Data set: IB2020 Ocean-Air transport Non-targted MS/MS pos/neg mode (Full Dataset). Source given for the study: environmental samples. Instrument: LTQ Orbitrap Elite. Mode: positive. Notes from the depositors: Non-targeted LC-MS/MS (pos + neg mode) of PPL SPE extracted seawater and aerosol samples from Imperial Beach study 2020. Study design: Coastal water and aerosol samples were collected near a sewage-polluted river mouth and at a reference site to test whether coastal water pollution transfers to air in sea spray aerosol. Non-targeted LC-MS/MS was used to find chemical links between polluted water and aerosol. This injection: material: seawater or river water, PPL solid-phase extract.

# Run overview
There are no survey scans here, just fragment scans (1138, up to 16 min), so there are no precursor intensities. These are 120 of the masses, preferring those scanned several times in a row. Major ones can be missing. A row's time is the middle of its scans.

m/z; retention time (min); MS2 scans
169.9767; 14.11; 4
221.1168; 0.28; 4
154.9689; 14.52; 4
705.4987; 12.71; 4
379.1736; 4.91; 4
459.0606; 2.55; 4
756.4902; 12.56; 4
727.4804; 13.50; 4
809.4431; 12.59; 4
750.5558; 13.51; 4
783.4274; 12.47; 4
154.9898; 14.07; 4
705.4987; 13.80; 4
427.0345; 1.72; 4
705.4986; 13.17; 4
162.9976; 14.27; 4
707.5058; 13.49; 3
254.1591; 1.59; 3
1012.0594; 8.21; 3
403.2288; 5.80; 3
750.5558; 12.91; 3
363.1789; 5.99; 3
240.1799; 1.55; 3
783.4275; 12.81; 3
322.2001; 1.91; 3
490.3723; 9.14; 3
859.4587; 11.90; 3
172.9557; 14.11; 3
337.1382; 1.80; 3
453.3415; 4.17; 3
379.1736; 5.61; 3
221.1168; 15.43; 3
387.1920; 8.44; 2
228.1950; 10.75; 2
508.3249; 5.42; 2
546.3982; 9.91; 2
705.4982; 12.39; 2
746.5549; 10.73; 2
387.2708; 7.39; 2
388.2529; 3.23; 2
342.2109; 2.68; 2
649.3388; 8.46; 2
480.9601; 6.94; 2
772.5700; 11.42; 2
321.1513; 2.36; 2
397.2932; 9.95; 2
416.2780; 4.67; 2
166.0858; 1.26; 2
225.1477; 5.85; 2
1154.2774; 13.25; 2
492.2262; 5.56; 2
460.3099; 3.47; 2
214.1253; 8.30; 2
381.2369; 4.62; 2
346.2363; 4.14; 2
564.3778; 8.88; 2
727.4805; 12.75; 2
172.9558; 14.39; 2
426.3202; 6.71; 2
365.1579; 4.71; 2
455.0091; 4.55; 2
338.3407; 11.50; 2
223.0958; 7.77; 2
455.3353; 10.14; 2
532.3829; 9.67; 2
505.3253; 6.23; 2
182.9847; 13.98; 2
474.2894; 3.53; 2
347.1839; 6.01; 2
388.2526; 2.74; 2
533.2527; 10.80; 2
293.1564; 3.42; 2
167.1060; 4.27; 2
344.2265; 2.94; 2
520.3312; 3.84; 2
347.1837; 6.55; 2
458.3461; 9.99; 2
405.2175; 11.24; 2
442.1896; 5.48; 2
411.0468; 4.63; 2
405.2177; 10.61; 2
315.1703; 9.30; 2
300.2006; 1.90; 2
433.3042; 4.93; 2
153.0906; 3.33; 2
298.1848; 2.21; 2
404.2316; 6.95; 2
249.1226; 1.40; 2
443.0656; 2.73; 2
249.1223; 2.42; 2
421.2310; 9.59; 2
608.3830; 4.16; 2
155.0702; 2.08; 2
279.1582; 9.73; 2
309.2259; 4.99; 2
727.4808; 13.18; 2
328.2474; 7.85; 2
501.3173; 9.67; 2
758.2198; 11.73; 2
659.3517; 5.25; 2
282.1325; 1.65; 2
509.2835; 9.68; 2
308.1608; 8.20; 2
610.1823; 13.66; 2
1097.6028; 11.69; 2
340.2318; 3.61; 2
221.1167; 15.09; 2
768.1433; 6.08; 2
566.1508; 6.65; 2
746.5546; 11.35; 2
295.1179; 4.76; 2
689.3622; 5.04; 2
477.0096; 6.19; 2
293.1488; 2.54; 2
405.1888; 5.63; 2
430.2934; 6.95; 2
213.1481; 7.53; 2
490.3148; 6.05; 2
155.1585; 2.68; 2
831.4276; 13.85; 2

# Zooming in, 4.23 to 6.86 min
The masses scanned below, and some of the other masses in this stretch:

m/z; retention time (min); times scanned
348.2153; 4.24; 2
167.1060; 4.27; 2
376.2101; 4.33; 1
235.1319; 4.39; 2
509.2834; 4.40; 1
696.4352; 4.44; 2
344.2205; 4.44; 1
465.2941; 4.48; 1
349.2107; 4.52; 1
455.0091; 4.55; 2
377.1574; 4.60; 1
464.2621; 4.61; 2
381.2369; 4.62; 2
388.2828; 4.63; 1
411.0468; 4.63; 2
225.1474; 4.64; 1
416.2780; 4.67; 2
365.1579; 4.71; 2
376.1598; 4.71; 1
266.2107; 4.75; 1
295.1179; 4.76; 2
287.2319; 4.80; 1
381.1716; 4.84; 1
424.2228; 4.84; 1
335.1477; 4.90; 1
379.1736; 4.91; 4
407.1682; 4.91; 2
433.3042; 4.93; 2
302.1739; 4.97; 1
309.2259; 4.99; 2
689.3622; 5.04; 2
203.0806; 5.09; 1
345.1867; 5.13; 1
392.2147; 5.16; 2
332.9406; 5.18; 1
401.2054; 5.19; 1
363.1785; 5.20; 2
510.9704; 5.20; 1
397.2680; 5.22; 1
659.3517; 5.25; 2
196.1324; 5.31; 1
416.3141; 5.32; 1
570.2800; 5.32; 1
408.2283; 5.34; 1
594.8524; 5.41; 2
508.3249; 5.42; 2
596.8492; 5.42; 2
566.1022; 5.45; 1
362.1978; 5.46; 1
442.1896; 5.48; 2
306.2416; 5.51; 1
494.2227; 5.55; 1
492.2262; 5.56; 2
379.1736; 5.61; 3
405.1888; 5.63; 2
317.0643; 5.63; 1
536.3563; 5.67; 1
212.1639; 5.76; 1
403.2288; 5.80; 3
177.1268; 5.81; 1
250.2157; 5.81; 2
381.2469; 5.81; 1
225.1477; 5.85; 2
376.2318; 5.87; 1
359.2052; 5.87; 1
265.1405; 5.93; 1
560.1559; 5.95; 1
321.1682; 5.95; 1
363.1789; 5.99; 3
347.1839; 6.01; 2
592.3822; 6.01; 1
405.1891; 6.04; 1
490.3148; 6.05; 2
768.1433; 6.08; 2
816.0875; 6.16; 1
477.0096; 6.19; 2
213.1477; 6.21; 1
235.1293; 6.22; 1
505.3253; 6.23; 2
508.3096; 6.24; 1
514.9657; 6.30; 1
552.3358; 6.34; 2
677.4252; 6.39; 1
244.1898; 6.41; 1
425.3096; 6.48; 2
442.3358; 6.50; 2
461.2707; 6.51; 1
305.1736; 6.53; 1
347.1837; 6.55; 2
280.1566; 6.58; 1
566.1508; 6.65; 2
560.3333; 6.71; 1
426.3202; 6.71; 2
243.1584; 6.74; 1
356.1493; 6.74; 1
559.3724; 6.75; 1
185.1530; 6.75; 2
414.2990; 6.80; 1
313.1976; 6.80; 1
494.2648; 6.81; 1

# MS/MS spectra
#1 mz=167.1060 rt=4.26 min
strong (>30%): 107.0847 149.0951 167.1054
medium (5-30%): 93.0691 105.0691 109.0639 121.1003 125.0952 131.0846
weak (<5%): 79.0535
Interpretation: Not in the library, but it fragments like Anatoxin A (CC(=O)C1=CCCC2CCC1N2) offset by +0.9840 = +O -HN. That gives C10H14O2 ([M+H]+). Probably NH replaced by O (such as amide to acid); the site is not known. Treat the relationship as a lead only.

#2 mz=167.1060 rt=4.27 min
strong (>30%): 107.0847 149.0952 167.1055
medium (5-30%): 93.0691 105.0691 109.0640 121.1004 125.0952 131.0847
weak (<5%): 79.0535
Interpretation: Fragments: 149.0952 C10H13O+, 131.0847 C10H11+, 121.1004 C9H13+, 109.0640 C7H9O+, 107.0847 C8H11+, 105.0691 C8H9+. Level 3: related to the [M+H]+ ion of Anatoxin A, CC(=O)C1=CCCC2CCC1N2, with +O -HN (+0.9840 Da). Formula C10H14O2, [M+H]+. Most simply NH replaced by O (such as amide to acid), position undetermined. Treat the relationship as a lead only.

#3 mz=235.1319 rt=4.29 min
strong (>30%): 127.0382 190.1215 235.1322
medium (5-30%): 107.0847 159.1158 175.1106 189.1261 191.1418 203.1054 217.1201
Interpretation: The ion is C14H19O3+.

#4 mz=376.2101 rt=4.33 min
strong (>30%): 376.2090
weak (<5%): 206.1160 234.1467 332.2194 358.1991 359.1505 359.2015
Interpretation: Ion C21H30NO5+, likely [M+H]+ of C21H29NO5; structure open.
Chance of each structure for C21H29NO5 [M+H]+:
  46% CCC1C2C(CCCN3C(C4CCC(=O)O4)CCC23)OC12C=C(C)C(=O)O2
  54% something else

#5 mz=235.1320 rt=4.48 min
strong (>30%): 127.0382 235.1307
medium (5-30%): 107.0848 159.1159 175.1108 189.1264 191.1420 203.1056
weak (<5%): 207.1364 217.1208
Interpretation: The ion is C14H19O3+.

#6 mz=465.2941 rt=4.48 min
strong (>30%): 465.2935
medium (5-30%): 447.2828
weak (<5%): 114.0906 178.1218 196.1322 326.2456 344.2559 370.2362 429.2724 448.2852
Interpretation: Assigned ions: 447.2828 C25H39N2O5+, 429.2724 C25H37N2O4+, 196.1322 C11H18NO2+. The ion is C25H41N2O6+.

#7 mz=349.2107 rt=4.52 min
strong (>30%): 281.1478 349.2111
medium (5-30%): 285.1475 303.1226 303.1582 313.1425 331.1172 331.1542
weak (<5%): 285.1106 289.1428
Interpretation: The ion is C19H29N2O4+. A better scan would help confirm this.

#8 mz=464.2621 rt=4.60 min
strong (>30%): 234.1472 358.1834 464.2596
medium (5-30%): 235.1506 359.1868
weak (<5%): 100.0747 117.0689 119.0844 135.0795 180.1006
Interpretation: Best ion formula, uncertain: C25H38NO7+.

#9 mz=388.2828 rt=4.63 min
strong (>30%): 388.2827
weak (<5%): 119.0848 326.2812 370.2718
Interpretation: Fragment formulas: 370.2718 C24H36NO2+, 326.2812 C23H36N+, 119.0848 C9H11+. The ion is C24H38NO3+.

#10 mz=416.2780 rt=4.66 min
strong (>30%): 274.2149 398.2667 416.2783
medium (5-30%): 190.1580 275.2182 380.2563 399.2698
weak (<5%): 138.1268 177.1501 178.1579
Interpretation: Assigned product ions: 398.2667 C25H36NO3+, 380.2563 C25H34NO2+, 274.2149 C18H28NO+, 190.1580 C13H20N+, 178.1579 C12H20N+, 138.1268 C9H16N+. Ion C25H38NO4+, likely [M+H]+ of C25H37NO4; structure open.
Chance of each structure for C25H37NO4 [M+H]+:
  7% Cytochrysin B, CC1=CC2C=C(C)C(C)C3C(CC(C)C)NC(=O)C23OC(=O)C=CC(O)CC(C)C1
  5% Phomacin C, CC1=CC2C=C(C)C(C)C3C(CC(C)C)NC(=O)C23C(=O)C=CC(O)CC(CO)C1
  88% something else

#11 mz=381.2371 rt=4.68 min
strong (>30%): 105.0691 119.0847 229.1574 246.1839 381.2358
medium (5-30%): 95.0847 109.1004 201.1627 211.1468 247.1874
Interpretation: Formula only (level 4): C20H32N2O5, [M+H]+.

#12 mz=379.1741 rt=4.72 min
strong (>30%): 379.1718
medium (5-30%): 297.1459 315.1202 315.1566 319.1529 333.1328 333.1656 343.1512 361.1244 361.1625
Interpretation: Assigned product ions: 361.1625 C20H25O6+, 343.1512 C20H23O5+, 315.1566 C19H23O4+, 297.1459 C19H21O3+. Ion C20H27O7+, likely [M+H]+ of C20H26O7; structure open.

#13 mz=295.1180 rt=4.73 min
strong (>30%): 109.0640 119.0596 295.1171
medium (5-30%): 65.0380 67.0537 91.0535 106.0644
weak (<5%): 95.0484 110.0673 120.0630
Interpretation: Ion C16H15N4O2+, likely [M+H]+ of C16H14N4O2; structure open.

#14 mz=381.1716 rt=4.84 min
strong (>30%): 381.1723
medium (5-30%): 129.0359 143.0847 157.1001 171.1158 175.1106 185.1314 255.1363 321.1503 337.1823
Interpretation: Formula candidates: C20H29O5S+, score 0.69. Mass differences fit C2H4O2 to 321.1503. Low-mass fragments fit 171.1158 C13H15+, 157.1001 C12H13+, 143.0847 C11H11+.

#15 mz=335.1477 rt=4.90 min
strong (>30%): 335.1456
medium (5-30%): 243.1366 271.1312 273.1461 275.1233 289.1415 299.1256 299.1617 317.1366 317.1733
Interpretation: The ion is C18H23O6+.

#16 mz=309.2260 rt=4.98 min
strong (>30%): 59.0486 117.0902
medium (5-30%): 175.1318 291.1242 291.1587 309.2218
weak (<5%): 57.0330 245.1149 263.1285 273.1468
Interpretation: Ion C15H33O6+, likely [M+H]+ of C15H32O6; structure open. Class: Organooxygen compounds.

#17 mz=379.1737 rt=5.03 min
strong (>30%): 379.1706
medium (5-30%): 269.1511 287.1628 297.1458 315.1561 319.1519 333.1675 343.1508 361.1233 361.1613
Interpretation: Ion C20H27O7+, likely [M+H]+ of C20H26O7; structure open.

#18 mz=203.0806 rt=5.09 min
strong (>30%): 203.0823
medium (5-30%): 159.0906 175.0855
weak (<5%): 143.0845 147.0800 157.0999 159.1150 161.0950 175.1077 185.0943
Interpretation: Formula candidates: C11H11N2O2+, score 0.75. Under C11H11N2O2+: peaks explained: 175.0855 C10H11N2O+, 159.0906 C10H11N2+. Mass differences fit CO to 175.0855, CO2 to 159.0906.

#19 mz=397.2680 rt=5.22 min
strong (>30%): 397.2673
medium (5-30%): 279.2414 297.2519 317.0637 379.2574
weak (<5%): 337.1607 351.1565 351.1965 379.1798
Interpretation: Best ion formula, uncertain: C21H37N2O5+.

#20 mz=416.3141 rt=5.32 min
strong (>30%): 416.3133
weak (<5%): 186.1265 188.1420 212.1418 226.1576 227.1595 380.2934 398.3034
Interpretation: The ion is C26H42NO3+.

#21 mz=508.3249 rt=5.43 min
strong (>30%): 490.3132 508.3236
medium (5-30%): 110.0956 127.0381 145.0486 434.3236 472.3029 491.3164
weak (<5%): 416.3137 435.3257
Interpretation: The ion is C28H46NO7+.

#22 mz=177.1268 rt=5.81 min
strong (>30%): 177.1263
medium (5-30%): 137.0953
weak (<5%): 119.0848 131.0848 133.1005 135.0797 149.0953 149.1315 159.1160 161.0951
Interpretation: The ion is C12H17O+.

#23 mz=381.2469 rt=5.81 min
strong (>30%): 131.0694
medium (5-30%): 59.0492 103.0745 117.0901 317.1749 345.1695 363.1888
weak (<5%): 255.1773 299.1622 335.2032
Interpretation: Assigned ions: 131.0694 C6H11O3+, 117.0901 C6H13O2+, 103.0745 C5H11O2+, 59.0492 C3H7O+. The ion is C18H37O8+.

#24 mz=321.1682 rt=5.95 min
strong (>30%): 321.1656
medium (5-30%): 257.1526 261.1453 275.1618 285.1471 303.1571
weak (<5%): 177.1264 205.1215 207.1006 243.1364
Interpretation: Peaks explained: 303.1571 C18H23O4+, 275.1618 C17H23O3+. Ion C18H25O5+, likely [M+H]+ of C18H24O5; structure open.

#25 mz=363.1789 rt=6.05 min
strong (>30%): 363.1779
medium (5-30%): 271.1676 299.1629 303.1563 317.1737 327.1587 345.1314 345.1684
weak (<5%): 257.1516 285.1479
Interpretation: Assigned ions: 345.1684 C20H25O5+, 303.1563 C18H23O4+, 299.1629 C19H23O3+, 271.1676 C18H23O2+. Ion C20H27O6+, likely [M+H]+ of C20H26O6; structure open.

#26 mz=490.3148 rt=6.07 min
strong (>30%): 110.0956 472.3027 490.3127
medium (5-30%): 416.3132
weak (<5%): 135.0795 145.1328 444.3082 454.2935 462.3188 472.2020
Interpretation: Assigned ions: 472.3027 C28H42NO5+, 462.3188 C27H44NO5+, 416.3132 C26H42NO3+, 110.0956 C7H12N+. The ion is C28H44NO6+.

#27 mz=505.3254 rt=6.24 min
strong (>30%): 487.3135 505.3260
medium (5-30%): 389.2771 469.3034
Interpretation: The ion is C28H45N2O6+.

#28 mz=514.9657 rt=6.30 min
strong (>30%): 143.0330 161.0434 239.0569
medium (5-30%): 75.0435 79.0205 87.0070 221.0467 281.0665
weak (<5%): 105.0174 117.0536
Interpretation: Low-mass fragments fit 161.0434 C6H9O5+, 143.0330 C6H7O4+, 87.0070 C3H3O3+, 75.0435 C3H7O2+.

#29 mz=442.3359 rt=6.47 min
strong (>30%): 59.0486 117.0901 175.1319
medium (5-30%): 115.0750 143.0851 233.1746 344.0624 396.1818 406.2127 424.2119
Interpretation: Fragment formulas: 175.1319 C9H19O3+, 117.0901 C6H13O2+, 59.0486 C3H7O+. Likely PPG (7), CC(O)COC(C)COC(C)COC(C)COC(C)COC(C)COC(C)CO (C21H44O8, [M+NH4]+). Class: Organooxygen compounds.
Chance of each structure for C21H44O8 [M+NH4]+:
  82% PPG (7), CC(O)COC(C)COC(C)COC(C)COC(C)COC(C)COC(C)CO
  3% CC(O)COCC(C)OCC(C)OCC(C)OCC(C)OCC(C)OCC(C)O
  15% something else

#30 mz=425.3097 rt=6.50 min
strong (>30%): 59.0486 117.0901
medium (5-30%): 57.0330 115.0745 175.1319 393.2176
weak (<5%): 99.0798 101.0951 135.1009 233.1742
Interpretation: Comes out with scan 29, and the two masses fit one molecule, C21H44O8, as [M+NH4]+ there and [M+H]+ here. C21H44O8, [M+H]+: PPG (7) or an isomer (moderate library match). CC(O)COC(C)COC(C)COC(C)COC(C)COC(C)COC(C)CO. Belongs to Organooxygen compounds.

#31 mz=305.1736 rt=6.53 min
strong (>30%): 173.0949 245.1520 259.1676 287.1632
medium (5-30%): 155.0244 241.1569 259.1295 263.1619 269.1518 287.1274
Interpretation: The ion is C18H25O4+.

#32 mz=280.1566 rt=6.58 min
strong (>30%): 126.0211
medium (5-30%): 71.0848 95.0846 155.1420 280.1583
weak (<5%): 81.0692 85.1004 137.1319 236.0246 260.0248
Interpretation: Ion C12H26NO4S+, likely [M+H]+ of C12H25NO4S; structure open. Class: Fatty Acyls.

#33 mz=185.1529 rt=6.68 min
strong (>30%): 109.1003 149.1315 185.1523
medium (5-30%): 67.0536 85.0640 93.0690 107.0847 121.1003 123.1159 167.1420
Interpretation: Assigned product ions: 149.1315 C11H17+, 109.1003 C8H13+. Ion C11H21O2+, likely [M+H]+ of C11H20O2; structure open.

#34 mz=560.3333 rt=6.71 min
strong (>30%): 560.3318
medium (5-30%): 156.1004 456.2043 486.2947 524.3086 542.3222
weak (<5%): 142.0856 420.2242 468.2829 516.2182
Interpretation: Low-mass fragments fit 156.1004 C8H14NO2+, 142.0856 C7H12NO2+.

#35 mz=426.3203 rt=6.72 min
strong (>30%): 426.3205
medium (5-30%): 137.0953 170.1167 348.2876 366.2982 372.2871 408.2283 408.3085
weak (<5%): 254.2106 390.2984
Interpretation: Assigned ions: 408.3085 C24H42NO4+, 366.2982 C22H40NO3+, 348.2876 C22H38NO2+, 137.0953 C9H13O+. Ion C24H44NO5+, likely [M+H]+ of C24H43NO5; structure open.

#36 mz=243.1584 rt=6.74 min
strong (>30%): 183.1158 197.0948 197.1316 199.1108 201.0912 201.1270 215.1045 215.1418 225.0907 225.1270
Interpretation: The ion is C13H23O4+. This ion alone may not settle the call.

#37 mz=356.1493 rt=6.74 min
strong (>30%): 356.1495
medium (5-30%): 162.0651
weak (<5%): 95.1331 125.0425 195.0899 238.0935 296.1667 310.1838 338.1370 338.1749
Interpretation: Ion C21H18N5O+, likely [M+H]+ of C21H17N5O; structure open.
Chance of each structure for C21H17N5O [M+H]+:
  5% COc1ccnc(N2CCC(=CC#Cc3ccc(C#N)cn3)CC2)c1C#N
  4% COc1ccnc(N2CCC(=CC#Cc3cncc(C#N)c3)CC2)c1C#N
  3% O=C(NCCC#Cc1cnn(-c2ccccc2)c1)c1nc2ccccc2[nH]1
  88% something else

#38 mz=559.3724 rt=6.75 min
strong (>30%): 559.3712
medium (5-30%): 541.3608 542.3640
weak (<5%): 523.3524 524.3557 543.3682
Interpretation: Best ion formula, uncertain: C32H51N2O6+.
Chance of each structure for C32H50N2O6 [M+H]+:
  12% CC1CC(C)CC(C)C(O)C(C#N)=CC=CCC(C2CCCC2C(=O)N2CCOCC2)OC(=O)CC(O)C(C)C1
  4% CC1(C)CC(C(CC(=O)O)NC(=O)CON=C2C=C3CCC4C(CCC5(C)C4CCC5(C)O)C3(C)CC2)CCO1
  84% something else

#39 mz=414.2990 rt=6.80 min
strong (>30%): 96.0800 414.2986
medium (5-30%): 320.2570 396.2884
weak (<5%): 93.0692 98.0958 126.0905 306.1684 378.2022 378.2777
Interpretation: The ion is C26H40NO3+.

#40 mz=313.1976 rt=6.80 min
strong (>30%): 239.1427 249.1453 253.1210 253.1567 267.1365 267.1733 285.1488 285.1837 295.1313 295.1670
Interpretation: No confident match or formula.

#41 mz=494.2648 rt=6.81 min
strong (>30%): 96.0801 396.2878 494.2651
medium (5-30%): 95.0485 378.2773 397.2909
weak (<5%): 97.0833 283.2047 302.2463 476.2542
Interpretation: Formula candidates: C26H41NO6P+, score 0.86. If right, neutral C26H40NO6P, [M+H]+. Mass differences fit H3PO4 to 396.2878. Low-mass fragments fit 96.0801 C6H10N+, 95.0485 C6H7O+.

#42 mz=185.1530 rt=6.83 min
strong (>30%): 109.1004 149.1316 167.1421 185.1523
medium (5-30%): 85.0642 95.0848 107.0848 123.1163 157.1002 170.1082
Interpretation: Ion C11H21O2+, likely [M+H]+ of C11H20O2; structure open.

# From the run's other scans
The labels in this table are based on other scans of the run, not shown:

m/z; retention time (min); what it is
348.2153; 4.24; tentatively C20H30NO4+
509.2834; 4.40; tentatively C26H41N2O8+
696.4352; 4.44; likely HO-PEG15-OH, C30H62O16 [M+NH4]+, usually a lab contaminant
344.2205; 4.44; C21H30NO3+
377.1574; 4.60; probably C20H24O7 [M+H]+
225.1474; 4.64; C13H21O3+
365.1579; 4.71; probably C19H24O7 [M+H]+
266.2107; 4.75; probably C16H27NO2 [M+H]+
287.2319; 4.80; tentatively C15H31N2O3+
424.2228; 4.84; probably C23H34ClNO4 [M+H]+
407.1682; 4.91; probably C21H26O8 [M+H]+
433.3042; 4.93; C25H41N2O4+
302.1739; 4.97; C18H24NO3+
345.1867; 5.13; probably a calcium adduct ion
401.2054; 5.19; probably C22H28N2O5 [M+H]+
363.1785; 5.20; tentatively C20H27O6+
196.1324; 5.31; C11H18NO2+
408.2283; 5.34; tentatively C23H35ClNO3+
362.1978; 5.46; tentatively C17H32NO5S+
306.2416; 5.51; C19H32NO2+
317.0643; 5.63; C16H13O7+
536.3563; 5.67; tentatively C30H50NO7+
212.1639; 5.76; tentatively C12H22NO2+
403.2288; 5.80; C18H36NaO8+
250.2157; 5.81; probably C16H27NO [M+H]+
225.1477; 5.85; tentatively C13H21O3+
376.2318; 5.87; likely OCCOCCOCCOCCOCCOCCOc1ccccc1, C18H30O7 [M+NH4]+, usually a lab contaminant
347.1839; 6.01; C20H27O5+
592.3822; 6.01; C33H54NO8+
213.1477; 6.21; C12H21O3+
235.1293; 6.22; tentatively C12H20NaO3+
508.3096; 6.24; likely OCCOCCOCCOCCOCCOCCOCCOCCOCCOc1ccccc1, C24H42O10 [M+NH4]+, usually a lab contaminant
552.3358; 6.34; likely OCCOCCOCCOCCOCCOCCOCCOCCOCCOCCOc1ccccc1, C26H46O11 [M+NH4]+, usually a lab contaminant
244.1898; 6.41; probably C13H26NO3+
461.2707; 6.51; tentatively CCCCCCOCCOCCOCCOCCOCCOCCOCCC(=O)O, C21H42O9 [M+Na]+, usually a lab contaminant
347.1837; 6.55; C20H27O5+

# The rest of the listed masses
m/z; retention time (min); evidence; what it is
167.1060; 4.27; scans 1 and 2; probably C10H14O2 [M+H]+
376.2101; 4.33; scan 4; probably C21H29NO5 [M+H]+
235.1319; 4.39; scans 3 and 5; C14H19O3+
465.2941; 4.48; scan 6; C25H41N2O6+
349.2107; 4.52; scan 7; probably C19H29N2O4+
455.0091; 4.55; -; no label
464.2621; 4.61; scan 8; tentatively C25H38NO7+
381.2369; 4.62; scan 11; probably C20H32N2O5 [M+H]+
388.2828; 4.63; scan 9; C24H38NO3+
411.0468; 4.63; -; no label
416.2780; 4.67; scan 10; probably C25H37NO4 [M+H]+
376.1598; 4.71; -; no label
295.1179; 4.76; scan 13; probably C16H14N4O2 [M+H]+
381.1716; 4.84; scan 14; no label
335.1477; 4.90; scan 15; C18H23O6+
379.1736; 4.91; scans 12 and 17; probably C20H26O7 [M+H]+
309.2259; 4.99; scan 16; probably C15H32O6 [M+H]+
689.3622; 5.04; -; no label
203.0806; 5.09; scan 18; no label
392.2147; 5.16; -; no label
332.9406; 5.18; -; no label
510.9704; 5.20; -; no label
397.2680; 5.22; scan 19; tentatively C21H37N2O5+
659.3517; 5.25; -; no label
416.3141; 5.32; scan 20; C26H42NO3+
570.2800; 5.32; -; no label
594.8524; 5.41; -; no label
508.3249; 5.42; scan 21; C28H46NO7+
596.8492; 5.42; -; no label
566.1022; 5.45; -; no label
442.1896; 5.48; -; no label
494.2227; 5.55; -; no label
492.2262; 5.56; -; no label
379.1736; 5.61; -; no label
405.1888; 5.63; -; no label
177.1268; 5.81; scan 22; C12H17O+
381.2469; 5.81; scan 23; C18H37O8+
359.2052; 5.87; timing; probably [M+H]+ of the molecule that gives 376.2318 (likely OCCOCCOCCOCCOCCOCCOc1ccccc1), usually a lab contaminant
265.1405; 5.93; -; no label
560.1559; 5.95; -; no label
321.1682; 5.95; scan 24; probably C18H24O5 [M+H]+
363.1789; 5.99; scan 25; probably C20H26O6 [M+H]+
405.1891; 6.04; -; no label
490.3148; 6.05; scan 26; C28H44NO6+
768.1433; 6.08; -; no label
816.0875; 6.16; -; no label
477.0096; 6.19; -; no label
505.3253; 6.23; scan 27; C28H45N2O6+
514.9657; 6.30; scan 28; no label
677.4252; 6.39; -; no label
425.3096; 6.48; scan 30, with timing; probably [M+H]+ of the molecule that gives 442.3358 (likely PPG (7)), usually a lab contaminant
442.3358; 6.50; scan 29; likely PPG (7), C21H44O8 [M+NH4]+, usually a lab contaminant
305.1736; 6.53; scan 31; C18H25O4+
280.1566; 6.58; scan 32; probably C12H25NO4S [M+H]+
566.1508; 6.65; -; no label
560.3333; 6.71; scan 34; no label
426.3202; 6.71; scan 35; probably C24H43NO5 [M+H]+
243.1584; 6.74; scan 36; probably C13H23O4+
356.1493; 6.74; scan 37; probably C21H17N5O [M+H]+
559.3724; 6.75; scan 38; tentatively C32H51N2O6+
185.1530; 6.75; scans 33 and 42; probably C11H20O2 [M+H]+
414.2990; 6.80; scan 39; C26H40NO3+
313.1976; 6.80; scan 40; no label
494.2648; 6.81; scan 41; no label

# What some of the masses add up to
- At 5.87 min, 2 masses probably come from one molecule, likely OCCOCCOCCOCCOCCOCCOc1ccccc1 (C18H30O7), usually a lab contaminant: 376.2318 [M+NH4]+ and 359.2052 [M+H]+.
- At 6.50 min, 2 masses probably come from one molecule, likely PPG (7) (C21H44O8), usually a lab contaminant: 442.3358 [M+NH4]+ and 425.3096 [M+H]+.